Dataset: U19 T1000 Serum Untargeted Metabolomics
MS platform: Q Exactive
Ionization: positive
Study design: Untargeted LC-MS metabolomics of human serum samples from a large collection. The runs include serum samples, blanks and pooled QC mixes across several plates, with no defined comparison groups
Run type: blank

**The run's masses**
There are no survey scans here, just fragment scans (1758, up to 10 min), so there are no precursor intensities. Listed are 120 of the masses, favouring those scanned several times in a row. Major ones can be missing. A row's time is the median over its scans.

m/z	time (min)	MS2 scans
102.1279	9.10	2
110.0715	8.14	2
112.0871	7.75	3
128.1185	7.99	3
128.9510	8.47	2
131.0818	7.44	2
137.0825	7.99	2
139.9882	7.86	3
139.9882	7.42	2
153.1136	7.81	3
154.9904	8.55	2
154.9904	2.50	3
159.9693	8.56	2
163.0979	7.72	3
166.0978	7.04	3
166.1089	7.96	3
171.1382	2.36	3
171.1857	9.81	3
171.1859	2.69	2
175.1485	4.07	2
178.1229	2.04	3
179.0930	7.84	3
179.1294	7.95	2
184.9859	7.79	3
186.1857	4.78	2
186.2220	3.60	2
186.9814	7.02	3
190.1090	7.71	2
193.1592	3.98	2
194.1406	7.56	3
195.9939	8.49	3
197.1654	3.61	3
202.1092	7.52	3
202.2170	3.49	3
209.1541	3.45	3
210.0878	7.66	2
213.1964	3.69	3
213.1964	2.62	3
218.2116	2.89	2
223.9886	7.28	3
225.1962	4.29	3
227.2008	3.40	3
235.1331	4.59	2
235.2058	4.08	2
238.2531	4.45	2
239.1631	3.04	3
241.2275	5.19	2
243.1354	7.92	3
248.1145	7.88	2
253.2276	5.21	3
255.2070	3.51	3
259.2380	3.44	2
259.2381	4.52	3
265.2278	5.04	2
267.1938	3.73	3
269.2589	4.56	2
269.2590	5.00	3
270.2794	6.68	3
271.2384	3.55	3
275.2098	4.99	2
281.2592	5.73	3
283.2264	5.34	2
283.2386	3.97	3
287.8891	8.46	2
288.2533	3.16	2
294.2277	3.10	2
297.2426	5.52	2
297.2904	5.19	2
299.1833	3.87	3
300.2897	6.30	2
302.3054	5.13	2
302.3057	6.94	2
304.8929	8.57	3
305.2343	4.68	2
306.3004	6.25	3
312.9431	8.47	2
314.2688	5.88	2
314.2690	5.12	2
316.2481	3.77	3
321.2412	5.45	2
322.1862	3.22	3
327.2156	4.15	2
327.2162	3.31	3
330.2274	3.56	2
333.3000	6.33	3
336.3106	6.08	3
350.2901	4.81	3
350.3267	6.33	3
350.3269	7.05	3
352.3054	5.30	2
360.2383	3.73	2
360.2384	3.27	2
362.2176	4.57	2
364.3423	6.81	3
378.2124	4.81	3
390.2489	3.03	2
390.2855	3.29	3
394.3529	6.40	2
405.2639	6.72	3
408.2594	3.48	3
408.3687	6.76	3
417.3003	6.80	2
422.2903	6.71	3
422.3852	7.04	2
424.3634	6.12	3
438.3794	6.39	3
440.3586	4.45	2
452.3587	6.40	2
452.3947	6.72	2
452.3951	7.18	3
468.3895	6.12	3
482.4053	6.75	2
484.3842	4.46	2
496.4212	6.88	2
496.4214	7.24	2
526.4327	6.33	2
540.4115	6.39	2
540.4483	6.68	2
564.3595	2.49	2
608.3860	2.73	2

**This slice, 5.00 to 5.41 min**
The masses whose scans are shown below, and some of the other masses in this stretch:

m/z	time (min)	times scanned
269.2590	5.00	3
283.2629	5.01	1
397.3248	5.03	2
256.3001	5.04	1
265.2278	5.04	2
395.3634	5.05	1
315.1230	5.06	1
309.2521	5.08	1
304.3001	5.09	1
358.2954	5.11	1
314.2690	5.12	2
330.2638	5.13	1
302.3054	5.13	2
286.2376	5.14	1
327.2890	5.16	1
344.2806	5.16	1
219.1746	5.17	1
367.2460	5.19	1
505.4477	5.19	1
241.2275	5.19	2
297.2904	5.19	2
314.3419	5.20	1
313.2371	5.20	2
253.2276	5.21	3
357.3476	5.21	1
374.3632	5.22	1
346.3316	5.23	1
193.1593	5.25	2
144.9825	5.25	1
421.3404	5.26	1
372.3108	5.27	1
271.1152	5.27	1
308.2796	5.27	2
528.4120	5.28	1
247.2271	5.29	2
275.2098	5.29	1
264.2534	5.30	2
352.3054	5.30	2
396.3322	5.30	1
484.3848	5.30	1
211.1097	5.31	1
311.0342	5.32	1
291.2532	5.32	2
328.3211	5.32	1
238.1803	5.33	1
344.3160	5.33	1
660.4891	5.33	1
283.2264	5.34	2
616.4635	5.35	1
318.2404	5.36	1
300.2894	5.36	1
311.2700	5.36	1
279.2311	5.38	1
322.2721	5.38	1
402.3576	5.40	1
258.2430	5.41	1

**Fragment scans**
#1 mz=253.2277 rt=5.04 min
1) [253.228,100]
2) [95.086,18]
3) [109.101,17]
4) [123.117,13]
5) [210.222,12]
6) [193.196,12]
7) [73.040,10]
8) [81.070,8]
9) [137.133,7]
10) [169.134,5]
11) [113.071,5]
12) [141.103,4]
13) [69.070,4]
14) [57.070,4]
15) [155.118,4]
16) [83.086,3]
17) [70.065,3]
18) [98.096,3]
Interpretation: Best ion formula, uncertain: C15H29N2O+.
Assigned peaks: m/z 57.070 C4H9+; m/z 69.070 C5H9+; m/z 70.065 C4H8N+; m/z 73.040 C2H5N2O+; m/z 81.070 C6H9+; m/z 83.086 C6H11+; m/z 95.086 C7H11+; m/z 98.096 C6H12N+; m/z 109.101 C8H13+; m/z 113.071 C5H9N2O+; m/z 137.133 C10H17+; m/z 141.103 C7H13N2O+; m/z 155.118 C8H15N2O+ (loss of C7H14); m/z 169.134 C9H17N2O+ (loss of C6H12); m/z 193.196 C14H25+ (loss of CH4N2O); m/z 210.222 C14H28N+ (loss of HNCO); m/z 253.228 C15H29N2O+ (precursor)

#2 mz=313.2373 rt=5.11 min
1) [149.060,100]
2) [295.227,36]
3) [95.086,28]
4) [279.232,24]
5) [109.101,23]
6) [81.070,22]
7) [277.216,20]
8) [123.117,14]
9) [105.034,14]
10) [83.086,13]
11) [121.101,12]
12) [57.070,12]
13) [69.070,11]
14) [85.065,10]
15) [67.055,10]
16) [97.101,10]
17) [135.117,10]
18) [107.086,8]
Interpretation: Likely the lipid FA 18:2;O2 (C18H32O4, [M+H]+).
Assigned peaks: m/z 57.070 C4H9+; m/z 67.055 C5H7+; m/z 69.070 C5H9+; m/z 81.070 C6H9+; m/z 83.086 C6H11+; m/z 85.065 C5H9O+; m/z 95.086 C7H11+; m/z 97.101 C7H13+; m/z 105.034 C7H5O+; m/z 107.086 C8H11+; m/z 109.101 C8H13+; m/z 135.117 C10H15+; m/z 149.060 C9H9O2+; m/z 277.216 C18H29O2+ (loss of 2 H2O); m/z 295.227 C18H31O3+ (loss of H2O)

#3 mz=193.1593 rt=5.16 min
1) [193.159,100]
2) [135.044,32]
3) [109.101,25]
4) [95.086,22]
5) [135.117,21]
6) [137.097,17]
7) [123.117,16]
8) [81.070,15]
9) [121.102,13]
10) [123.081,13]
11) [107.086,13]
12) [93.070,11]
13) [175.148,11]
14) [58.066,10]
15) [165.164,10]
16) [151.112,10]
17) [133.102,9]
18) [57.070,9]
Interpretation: Best ion formula, uncertain: C13H21O+.
Assigned peaks: m/z 57.070 C4H9+; m/z 81.070 C6H9+; m/z 93.070 C7H9+; m/z 95.086 C7H11+ (loss of C6H10O); m/z 107.086 C8H11+ (loss of C5H10O); m/z 109.101 C8H13+ (loss of C5H8O); m/z 123.081 C8H11O+ (loss of C5H10); m/z 133.102 C10H13+ (loss of C3H8O); m/z 135.117 C10H15+ (loss of C3H6O); m/z 137.097 C9H13O+ (loss of C4H8); m/z 151.112 C10H15O+ (loss of C3H6); m/z 165.164 C12H21+ (loss of CO); m/z 175.148 C13H19+ (loss of H2O); m/z 193.159 C13H21O+ (precursor)

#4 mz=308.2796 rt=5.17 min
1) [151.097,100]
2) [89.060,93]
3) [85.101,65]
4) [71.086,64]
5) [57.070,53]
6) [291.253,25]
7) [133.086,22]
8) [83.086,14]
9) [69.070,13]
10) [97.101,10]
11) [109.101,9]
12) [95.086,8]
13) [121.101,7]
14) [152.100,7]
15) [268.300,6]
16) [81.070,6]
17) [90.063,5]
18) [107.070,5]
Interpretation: Tentatively 2-[2-(2-decoxyethoxy)ethoxy]ethanol, CCCCCCCCCCOCCOCCOCCO or a related isomer (C16H34O4, [M+NH4]+).
Assigned peaks: m/z 57.070 C4H9+; m/z 69.070 C5H9+; m/z 71.086 C5H11+; m/z 81.070 C6H9+; m/z 83.086 C6H11+; m/z 85.101 C6H13+; m/z 95.086 C7H11+; m/z 97.101 C7H13+; m/z 107.070 C4H11O3+; m/z 109.101 C8H13+; m/z 151.097 C6H15O4+; m/z 291.253 C16H35O4+ (loss of NH3)
Structure candidates for C16H34O4 [M+NH4]+, most likely first: 2-[2-(2-decoxyethoxy)ethoxy]ethanol, CCCCCCCCCCOCCOCCOCCO 32%; 2-[2-[2-(7-methylnonoxy)ethoxy]ethoxy]ethanol, CCC(C)CCCCCCOCCOCCOCCO 6%; 2-[2-[2-(8-methylnonoxy)ethoxy]ethoxy]ethanol, CC(C)CCCCCCCOCCOCCOCCO 5%; 2-[2-[2-(3-methylnonoxy)ethoxy]ethoxy]ethanol, CCCCCCC(C)CCOCCOCCOCCO 4%; 2-[2-[2-(2-methylnonoxy)ethoxy]ethoxy]ethanol, CCCCCCCC(C)COCCOCCOCCO 3%; other 50%

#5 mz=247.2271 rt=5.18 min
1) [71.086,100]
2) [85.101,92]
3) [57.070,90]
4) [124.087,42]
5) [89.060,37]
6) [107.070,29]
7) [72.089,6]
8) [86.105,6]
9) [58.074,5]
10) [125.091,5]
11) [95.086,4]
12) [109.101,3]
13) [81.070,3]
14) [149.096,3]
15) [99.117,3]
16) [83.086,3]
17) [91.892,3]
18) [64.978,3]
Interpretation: Tentatively 2-(2-decoxyethoxy)ethanol, CCCCCCCCCCOCCOCCO or a related isomer (C14H30O3, [M+H]+). Class: Organooxygen compounds.
Assigned peaks: m/z 57.070 C4H9+; m/z 71.086 C5H11+; m/z 85.101 C6H13+; m/z 95.086 C7H11+; m/z 107.070 C4H11O3+

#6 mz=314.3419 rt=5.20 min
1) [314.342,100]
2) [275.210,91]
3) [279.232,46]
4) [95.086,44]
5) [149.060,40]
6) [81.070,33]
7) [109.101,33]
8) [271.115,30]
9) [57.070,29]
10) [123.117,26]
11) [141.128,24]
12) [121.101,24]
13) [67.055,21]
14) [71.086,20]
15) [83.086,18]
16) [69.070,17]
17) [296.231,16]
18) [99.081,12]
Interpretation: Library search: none. No confident formula. Low-mass fragments fit 109.101 C8H13+, 95.086 C7H11+, 83.086 C6H11+, 81.070 C6H9+, 71.086 C5H11+, 69.070 C5H9+, 67.055 C5H7+, 57.070 C4H9+.

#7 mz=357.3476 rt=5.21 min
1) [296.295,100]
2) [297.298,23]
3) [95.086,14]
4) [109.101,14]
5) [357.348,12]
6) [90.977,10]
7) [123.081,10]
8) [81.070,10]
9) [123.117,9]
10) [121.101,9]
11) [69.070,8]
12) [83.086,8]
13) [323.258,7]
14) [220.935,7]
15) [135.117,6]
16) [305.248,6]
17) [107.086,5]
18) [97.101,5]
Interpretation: C21H45N2O2+; most likely C21H44N2O2 as [M+H]+. No structure assigned.
Assigned peaks: m/z 69.070 C5H9+; m/z 81.070 C6H9+; m/z 83.086 C6H11+; m/z 95.086 C7H11+; m/z 97.101 C7H13+; m/z 107.086 C8H11+; m/z 109.101 C8H13+; m/z 123.081 C8H11O+; m/z 135.117 C10H15+; m/z 296.295 C19H38NO+ (loss of C2H7NO); m/z 357.348 C21H45N2O2+ (precursor)
Structure candidates for C21H44N2O2 [M+H]+, most likely first: 3-(hexadecanoylamino)-N,N-dimethylpropan-1-amine oxide, CCCCCCCCCCCCCCCC(=O)NCCC[N+](C)(C)[O-] 18%; N-[3-(2-hydroxyethylamino)propyl]hexadecanamide, CCCCCCCCCCCCCCCC(=O)NCCCNCCO 4%; N-[2-(2-aminoethoxy)ethyl]heptadecanamide, CCCCCCCCCCCCCCCCC(=O)NCCOCCN 3%; other 75%

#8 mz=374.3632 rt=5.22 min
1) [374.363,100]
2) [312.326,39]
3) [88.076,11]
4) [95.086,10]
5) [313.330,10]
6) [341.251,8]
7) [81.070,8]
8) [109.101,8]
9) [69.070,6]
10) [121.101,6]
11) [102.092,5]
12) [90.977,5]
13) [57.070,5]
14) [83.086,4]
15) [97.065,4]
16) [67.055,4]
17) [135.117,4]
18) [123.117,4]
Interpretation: Best ion formula, uncertain: C22H48NO3+.
Assigned peaks: m/z 57.070 C4H9+; m/z 67.055 C5H7+; m/z 69.070 C5H9+; m/z 81.070 C6H9+; m/z 83.086 C6H11+; m/z 95.086 C7H11+; m/z 97.065 C6H9O+; m/z 109.101 C8H13+; m/z 135.117 C10H15+; m/z 312.326 C20H42NO+ (loss of C2H6O2); m/z 374.363 C22H48NO3+ (precursor)

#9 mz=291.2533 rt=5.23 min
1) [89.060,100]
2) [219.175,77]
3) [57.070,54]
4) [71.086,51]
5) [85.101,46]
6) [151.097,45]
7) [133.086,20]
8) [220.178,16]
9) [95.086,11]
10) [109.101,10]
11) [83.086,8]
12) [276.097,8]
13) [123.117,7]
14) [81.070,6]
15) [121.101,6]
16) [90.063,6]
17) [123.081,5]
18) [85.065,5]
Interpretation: Comes out with scan 4, and the two masses fit one molecule, C16H34O4, as [M+NH4]+ there and [M+H]+ here. Tentatively 2-[2-(2-decoxyethoxy)ethoxy]ethanol, CCCCCCCCCCOCCOCCOCCO or a related isomer (C16H34O4, [M+H]+).
Assigned peaks: m/z 57.070 C4H9+; m/z 71.086 C5H11+; m/z 81.070 C6H9+; m/z 83.086 C6H11+; m/z 85.065 C5H9O+; m/z 85.101 C6H13+; m/z 95.086 C7H11+; m/z 109.101 C8H13+; m/z 123.081 C8H11O+; m/z 151.097 C6H15O4+

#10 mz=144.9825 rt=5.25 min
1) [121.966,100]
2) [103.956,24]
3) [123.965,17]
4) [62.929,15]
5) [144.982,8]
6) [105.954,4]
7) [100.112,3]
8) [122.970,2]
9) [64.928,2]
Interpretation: Likely inorganic or metal-containing ion.

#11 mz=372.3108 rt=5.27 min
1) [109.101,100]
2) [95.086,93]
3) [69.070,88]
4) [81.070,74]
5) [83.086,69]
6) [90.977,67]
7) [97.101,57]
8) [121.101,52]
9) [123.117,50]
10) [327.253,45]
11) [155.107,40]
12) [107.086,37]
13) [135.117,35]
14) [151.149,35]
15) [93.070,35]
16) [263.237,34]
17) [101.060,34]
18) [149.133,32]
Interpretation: The ion is C21H42NO4+.
Assigned peaks: m/z 69.070 C5H9+; m/z 81.070 C6H9+; m/z 83.086 C6H11+; m/z 93.070 C7H9+; m/z 95.086 C7H11+; m/z 97.101 C7H13+; m/z 101.060 C5H9O2+; m/z 107.086 C8H11+; m/z 109.101 C8H13+; m/z 135.117 C10H15+; m/z 149.133 C11H17+; m/z 151.149 C11H19+; m/z 155.107 C9H15O2+; m/z 263.237 C18H31O+; m/z 327.253 C19H35O4+ (loss of C2H7N)

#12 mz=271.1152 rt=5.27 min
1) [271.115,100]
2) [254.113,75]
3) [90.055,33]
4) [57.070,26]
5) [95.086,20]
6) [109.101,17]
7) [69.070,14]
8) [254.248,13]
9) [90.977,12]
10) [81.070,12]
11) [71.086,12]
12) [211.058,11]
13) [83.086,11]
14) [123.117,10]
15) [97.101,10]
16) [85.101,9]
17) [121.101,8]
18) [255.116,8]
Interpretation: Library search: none. No confident formula. Low-mass fragments fit 109.101 C8H13+, 97.101 C7H13+, 95.086 C7H11+, 90.055 C3H8NO2+, 85.101 C6H13+, 83.086 C6H11+, 81.070 C6H9+, 71.086 C5H11+, 69.070 C5H9+, 57.070 C4H9+.

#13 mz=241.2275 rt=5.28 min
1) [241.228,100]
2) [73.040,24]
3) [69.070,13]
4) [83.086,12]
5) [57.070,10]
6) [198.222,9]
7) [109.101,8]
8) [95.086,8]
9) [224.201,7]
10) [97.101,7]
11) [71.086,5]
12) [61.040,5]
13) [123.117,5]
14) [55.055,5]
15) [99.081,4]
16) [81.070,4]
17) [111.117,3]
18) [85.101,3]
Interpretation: Best ion formula, uncertain: C14H29N2O+.
Assigned peaks: m/z 55.055 C4H7+; m/z 57.070 C4H9+; m/z 69.070 C5H9+; m/z 71.086 C5H11+; m/z 73.040 C2H5N2O+; m/z 81.070 C6H9+; m/z 83.086 C6H11+; m/z 85.101 C6H13+; m/z 95.086 C7H11+; m/z 97.101 C7H13+; m/z 99.081 C6H11O+; m/z 109.101 C8H13+; m/z 111.117 C8H15+; m/z 198.222 C13H28N+ (loss of HNCO); m/z 224.201 C14H26NO+ (loss of NH3); m/z 241.228 C14H29N2O+ (precursor)

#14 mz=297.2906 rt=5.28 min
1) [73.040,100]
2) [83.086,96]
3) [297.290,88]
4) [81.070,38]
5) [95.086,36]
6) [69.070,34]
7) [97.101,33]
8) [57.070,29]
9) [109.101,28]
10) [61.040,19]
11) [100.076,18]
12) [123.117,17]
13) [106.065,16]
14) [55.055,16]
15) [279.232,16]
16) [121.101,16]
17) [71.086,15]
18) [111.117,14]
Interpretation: Tentatively [(Z)-heptadec-8-enyl]urea, CCCCCCCCC=CCCCCCCCNC(N)=O or a related isomer (C18H36N2O, [M+H]+).
Assigned peaks: m/z 55.055 C4H7+; m/z 57.070 C4H9+; m/z 69.070 C5H9+; m/z 71.086 C5H11+; m/z 73.040 C2H5N2O+; m/z 81.070 C6H9+; m/z 83.086 C6H11+; m/z 95.086 C7H11+; m/z 97.101 C7H13+; m/z 100.076 C5H10NO+; m/z 106.065 C7H8N+; m/z 109.101 C8H13+; m/z 111.117 C8H15+; m/z 297.290 C18H37N2O+ (precursor)

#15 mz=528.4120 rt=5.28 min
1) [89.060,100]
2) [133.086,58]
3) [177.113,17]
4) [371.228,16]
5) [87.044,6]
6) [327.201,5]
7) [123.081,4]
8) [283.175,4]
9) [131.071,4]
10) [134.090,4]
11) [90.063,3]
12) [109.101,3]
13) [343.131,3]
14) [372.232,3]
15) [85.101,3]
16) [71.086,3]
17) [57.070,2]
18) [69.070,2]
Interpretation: C26H58NO9+; most likely C26H54O9 as [M+NH4]+. No structure assigned.
Assigned peaks: m/z 87.044 C4H7O2+; m/z 89.060 C4H9O2+; m/z 123.081 C8H11O+; m/z 133.086 C6H13O3+; m/z 177.113 C8H17O4+; m/z 327.201 C14H31O8+; m/z 371.228 C16H35O9+
Structure candidates for C26H54O9 [M+NH4]+, most likely first: CCCCCCCCCCC(O)COCCOCCOCCOCCOCCOCCOCCO 15%; OCCCCCCCCCCCCOCCOCCOCCOCCOCCOCCOCCO (in silico) 5%; CCCCCCCCCCCC(O)OCCOCCOCCOCCOCCOCCOCCO (in silico) 3%; other 77%

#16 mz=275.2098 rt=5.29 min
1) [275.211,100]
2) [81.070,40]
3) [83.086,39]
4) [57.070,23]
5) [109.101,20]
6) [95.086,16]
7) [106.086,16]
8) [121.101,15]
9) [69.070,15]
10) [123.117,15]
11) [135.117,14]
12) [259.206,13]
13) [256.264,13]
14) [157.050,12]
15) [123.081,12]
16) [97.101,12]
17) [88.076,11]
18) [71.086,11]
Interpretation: Best ion formula, uncertain: C15H28N2NaO+. This ion alone may not settle the call.
Assigned peaks: m/z 57.070 C4H9+; m/z 69.070 C5H9+; m/z 71.086 C5H11+; m/z 81.070 C6H9+; m/z 83.086 C6H11+; m/z 88.076 C4H10NO+; m/z 95.086 C7H11+; m/z 97.101 C7H13+; m/z 109.101 C8H13+; m/z 123.081 C8H11O+; m/z 135.117 C10H15+; m/z 275.211 C15H28N2NaO+ (precursor)

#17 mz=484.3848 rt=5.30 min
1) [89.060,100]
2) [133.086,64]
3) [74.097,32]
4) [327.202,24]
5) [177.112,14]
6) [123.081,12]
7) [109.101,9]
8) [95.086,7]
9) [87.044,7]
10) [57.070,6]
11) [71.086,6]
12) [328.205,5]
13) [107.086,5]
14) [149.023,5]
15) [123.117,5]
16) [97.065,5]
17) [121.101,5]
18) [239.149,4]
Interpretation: The ion is C24H54NO8+. Class: Organooxygen compounds.
Assigned peaks: m/z 57.070 C4H9+; m/z 71.086 C5H11+; m/z 87.044 C4H7O2+; m/z 89.060 C4H9O2+; m/z 95.086 C7H11+; m/z 97.065 C6H9O+; m/z 107.086 C8H11+; m/z 109.101 C8H13+; m/z 123.081 C8H11O+; m/z 133.086 C6H13O3+; m/z 177.112 C8H17O4+; m/z 239.149 C10H23O6+; m/z 327.202 C14H31O8+

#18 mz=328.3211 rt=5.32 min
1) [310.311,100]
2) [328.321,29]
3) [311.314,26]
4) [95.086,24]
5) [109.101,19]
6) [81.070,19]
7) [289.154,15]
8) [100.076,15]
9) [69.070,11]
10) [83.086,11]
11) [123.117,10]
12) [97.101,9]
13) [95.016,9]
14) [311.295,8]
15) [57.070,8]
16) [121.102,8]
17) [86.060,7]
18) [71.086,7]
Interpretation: The ion is C20H42NO2+.
Assigned peaks: m/z 57.070 C4H9+; m/z 69.070 C5H9+; m/z 71.086 C5H11+; m/z 81.070 C6H9+; m/z 83.086 C6H11+; m/z 95.086 C7H11+; m/z 97.101 C7H13+; m/z 109.101 C8H13+; m/z 310.311 C20H40NO+ (loss of H2O); m/z 311.295 C20H39O2+ (loss of NH3); m/z 328.321 C20H42NO2+ (precursor)

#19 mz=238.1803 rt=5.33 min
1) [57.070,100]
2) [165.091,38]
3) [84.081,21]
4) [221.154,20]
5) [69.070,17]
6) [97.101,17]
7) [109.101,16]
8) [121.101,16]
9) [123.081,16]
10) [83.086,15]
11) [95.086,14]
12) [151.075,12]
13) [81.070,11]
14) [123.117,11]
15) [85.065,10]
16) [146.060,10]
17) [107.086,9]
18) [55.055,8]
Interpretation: The ion is C14H24NO2+.
Assigned peaks: m/z 55.055 C4H7+; m/z 57.070 C4H9+; m/z 69.070 C5H9+; m/z 81.070 C6H9+; m/z 83.086 C6H11+; m/z 85.065 C5H9O+; m/z 95.086 C7H11+; m/z 97.101 C7H13+; m/z 107.086 C8H11+; m/z 109.101 C8H13+; m/z 123.081 C8H11O+; m/z 151.075 C9H11O2+ (loss of C5H13N); m/z 165.091 C10H13O2+ (loss of C4H11N); m/z 221.154 C14H21O2+ (loss of NH3)

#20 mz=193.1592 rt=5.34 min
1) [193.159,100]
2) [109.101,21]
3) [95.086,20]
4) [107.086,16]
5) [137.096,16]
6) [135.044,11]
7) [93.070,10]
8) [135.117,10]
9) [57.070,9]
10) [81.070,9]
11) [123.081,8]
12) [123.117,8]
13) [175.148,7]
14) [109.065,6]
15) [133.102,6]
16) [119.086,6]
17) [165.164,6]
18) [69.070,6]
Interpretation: The ion is C13H21O+. Possibly formed in the source.
Assigned peaks: m/z 57.070 C4H9+; m/z 69.070 C5H9+; m/z 81.070 C6H9+; m/z 93.070 C7H9+; m/z 95.086 C7H11+ (loss of C6H10O); m/z 107.086 C8H11+ (loss of C5H10O); m/z 109.065 C7H9O+ (loss of C6H12); m/z 109.101 C8H13+ (loss of C5H8O); m/z 119.086 C9H11+ (loss of C4H10O); m/z 123.081 C8H11O+ (loss of C5H10); m/z 133.102 C10H13+ (loss of C3H8O); m/z 135.117 C10H15+ (loss of C3H6O); m/z 137.096 C9H13O+ (loss of C4H8); m/z 165.164 C12H21+ (loss of CO); m/z 175.148 C13H19+ (loss of H2O); m/z 193.159 C13H21O+ (precursor)

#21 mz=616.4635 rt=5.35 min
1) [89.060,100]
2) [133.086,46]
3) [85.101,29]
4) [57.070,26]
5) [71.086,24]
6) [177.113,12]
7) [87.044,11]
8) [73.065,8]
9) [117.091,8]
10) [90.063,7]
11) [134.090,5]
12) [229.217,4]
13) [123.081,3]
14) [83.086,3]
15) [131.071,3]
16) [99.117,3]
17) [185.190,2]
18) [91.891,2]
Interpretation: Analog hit: Polidocanol | CCCCCCCCCCCCOCCOCCOCCOCCOCCOCCOCCOCCOCCO | [M+NH4]+ | delta +15.9949 | +O. Ion C30H66NO11+, neutral C30H62O11. Reads as an extra oxygen (hydroxylated or oxidized form). The scaffold is a hypothesis.
Assigned peaks: m/z 57.070 C4H9+; m/z 71.086 C5H11+; m/z 73.065 C4H9O+; m/z 83.086 C6H11+; m/z 85.101 C6H13+; m/z 87.044 C4H7O2+; m/z 89.060 C4H9O2+; m/z 99.117 C7H15+; m/z 117.091 C6H13O2+; m/z 131.071 C6H11O3+; m/z 133.086 C6H13O3+; m/z 177.113 C8H17O4+; m/z 185.190 C12H25O+; m/z 229.217 C14H29O2+

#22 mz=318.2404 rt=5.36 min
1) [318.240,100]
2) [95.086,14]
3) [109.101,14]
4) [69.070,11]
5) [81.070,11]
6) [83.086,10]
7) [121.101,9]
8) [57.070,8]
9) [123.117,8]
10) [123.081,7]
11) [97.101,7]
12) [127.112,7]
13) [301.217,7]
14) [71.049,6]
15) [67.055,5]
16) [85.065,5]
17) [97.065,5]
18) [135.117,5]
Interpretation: The ion is C18H33NNaO2+. This ion alone may not settle the call.
Assigned peaks: m/z 57.070 C4H9+; m/z 67.055 C5H7+; m/z 69.070 C5H9+; m/z 71.049 C4H7O+; m/z 81.070 C6H9+; m/z 83.086 C6H11+; m/z 85.065 C5H9O+; m/z 95.086 C7H11+; m/z 97.065 C6H9O+; m/z 97.101 C7H13+; m/z 109.101 C8H13+; m/z 123.081 C8H11O+; m/z 127.112 C8H15O+; m/z 135.117 C10H15+; m/z 318.240 C18H33NNaO2+ (precursor)

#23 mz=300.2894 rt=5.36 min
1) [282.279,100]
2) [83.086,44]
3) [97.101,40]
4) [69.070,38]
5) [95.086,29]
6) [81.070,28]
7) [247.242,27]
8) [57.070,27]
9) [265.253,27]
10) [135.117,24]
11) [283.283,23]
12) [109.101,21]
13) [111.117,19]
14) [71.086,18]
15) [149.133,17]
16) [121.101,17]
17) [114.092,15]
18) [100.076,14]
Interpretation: The ion is C18H38NO2+.
Assigned peaks: m/z 57.070 C4H9+; m/z 69.070 C5H9+; m/z 71.086 C5H11+; m/z 81.070 C6H9+; m/z 83.086 C6H11+; m/z 95.086 C7H11+; m/z 97.101 C7H13+; m/z 100.076 C5H10NO+; m/z 109.101 C8H13+; m/z 111.117 C8H15+; m/z 114.092 C6H12NO+; m/z 135.117 C10H15+; m/z 149.133 C11H17+; m/z 247.242 C18H31+ (loss of 2 H2O + NH3); m/z 265.253 C18H33O+ (loss of H2O + NH3); m/z 282.279 C18H36NO+ (loss of H2O)

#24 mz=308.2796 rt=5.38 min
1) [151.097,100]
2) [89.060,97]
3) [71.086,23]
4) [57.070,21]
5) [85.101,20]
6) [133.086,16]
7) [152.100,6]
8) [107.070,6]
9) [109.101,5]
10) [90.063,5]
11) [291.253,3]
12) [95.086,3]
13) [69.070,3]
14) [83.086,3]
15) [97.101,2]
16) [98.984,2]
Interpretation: C16H38NO4+; most likely C16H34O4 as [M+NH4]+. No structure assigned.
Assigned peaks: m/z 57.070 C4H9+; m/z 71.086 C5H11+; m/z 85.101 C6H13+; m/z 107.070 C4H11O3+; m/z 109.101 C8H13+; m/z 151.097 C6H15O4+
Structure candidates for C16H34O4 [M+NH4]+, most likely first: 2-[2-(2-decoxyethoxy)ethoxy]ethanol, CCCCCCCCCCOCCOCCOCCO 49%; 2-[2-[2-(8-methylnonoxy)ethoxy]ethoxy]ethanol, CC(C)CCCCCCCOCCOCCOCCO 14%; 2-[2-[2-(3-methylnonoxy)ethoxy]ethoxy]ethanol, CCCCCCC(C)CCOCCOCCOCCO 6%; 2-[2-[2-(7-methylnonoxy)ethoxy]ethoxy]ethanol, CCC(C)CCCCCCOCCOCCOCCO 4%; other 27%

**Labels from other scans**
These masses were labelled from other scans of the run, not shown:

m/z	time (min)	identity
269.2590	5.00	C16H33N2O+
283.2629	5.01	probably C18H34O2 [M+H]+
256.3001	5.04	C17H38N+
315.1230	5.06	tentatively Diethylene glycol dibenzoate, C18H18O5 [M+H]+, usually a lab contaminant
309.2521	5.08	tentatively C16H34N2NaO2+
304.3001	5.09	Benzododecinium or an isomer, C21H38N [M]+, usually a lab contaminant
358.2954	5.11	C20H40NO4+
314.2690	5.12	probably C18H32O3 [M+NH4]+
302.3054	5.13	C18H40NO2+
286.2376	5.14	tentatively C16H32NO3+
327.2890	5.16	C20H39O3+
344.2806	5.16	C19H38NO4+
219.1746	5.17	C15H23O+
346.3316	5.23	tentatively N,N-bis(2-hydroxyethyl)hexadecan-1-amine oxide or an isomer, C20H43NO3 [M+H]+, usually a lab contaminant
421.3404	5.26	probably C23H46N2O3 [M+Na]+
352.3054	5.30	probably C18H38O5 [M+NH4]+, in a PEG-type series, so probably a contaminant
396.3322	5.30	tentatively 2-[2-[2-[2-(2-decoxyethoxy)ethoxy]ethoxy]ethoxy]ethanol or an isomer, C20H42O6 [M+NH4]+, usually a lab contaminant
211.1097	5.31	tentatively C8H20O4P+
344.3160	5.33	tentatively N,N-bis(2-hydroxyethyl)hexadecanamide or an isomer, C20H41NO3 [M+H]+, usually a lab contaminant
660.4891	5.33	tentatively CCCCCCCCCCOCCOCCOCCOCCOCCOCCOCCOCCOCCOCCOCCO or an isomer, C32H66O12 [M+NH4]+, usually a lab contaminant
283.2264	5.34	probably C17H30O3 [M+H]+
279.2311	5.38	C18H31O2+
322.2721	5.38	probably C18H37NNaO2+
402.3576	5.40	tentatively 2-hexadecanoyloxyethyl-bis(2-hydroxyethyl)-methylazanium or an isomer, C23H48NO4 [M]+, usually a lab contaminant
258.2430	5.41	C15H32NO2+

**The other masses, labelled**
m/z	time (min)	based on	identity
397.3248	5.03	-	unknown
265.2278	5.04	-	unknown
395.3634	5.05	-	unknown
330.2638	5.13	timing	probably [M+NH4]+ of the molecule that gives 313.2371 (likely FA 18:2;O2)
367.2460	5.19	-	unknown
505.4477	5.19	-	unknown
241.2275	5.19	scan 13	tentatively C14H29N2O+
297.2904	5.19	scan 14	tentatively [(Z)-heptadec-8-enyl]urea or an isomer, C18H36N2O [M+H]+
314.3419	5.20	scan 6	unknown
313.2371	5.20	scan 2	likely FA 18:2;O2, C18H32O4 [M+H]+
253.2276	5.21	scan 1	tentatively C15H29N2O+
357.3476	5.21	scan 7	probably C21H44N2O2 [M+H]+
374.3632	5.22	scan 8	tentatively C22H48NO3+
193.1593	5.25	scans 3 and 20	tentatively C13H21O+
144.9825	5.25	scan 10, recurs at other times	probably an inorganic or metal-containing ion (perhaps background, or a peak's tail)
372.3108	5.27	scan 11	C21H42NO4+
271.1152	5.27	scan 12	unknown
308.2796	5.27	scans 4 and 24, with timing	probably [M+NH4]+ of the molecule that gives 291.2532 (tentatively 2-[2-(2-decoxyethoxy)ethoxy]ethanol or an isomer), usually a lab contaminant
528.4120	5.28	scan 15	probably C26H54O9 [M+NH4]+, in a PEG-type series, so probably a contaminant
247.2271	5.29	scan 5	tentatively 2-(2-decoxyethoxy)ethanol or an isomer, C14H30O3 [M+H]+, usually a lab contaminant
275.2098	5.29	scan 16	tentatively C15H28N2NaO+
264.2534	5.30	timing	probably [M+NH4]+ of the molecule that gives 247.2271 (tentatively 2-(2-decoxyethoxy)ethanol or an isomer), usually a lab contaminant
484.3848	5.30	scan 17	C24H54NO8+, in a PEG-type series, so probably a contaminant
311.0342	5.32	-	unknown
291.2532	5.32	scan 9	tentatively 2-[2-(2-decoxyethoxy)ethoxy]ethanol or an isomer, C16H34O4 [M+H]+, usually a lab contaminant
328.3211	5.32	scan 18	C20H42NO2+
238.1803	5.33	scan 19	C14H24NO2+
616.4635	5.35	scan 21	probably C30H62O11 [M+NH4]+, in a PEG-type series, so probably a contaminant
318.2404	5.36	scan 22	probably C18H33NNaO2+
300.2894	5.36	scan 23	C18H38NO2+
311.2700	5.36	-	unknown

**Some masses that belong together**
- At 5.20 min, 2 masses probably come from one molecule, likely FA 18:2;O2 (C18H32O4): 313.2371 [M+H]+ and 330.2638 [M+NH4]+.
- At 5.29 min, 2 masses probably come from one molecule, tentatively 2-(2-decoxyethoxy)ethanol or an isomer (C14H30O3), usually a lab contaminant: 247.2271 [M+H]+ and 264.2534 [M+NH4]+.
- At 5.32 min, 2 masses probably come from one molecule, tentatively 2-[2-(2-decoxyethoxy)ethoxy]ethanol or an isomer (C16H34O4), usually a lab contaminant: 291.2532 [M+H]+ and 308.2796 [M+NH4]+.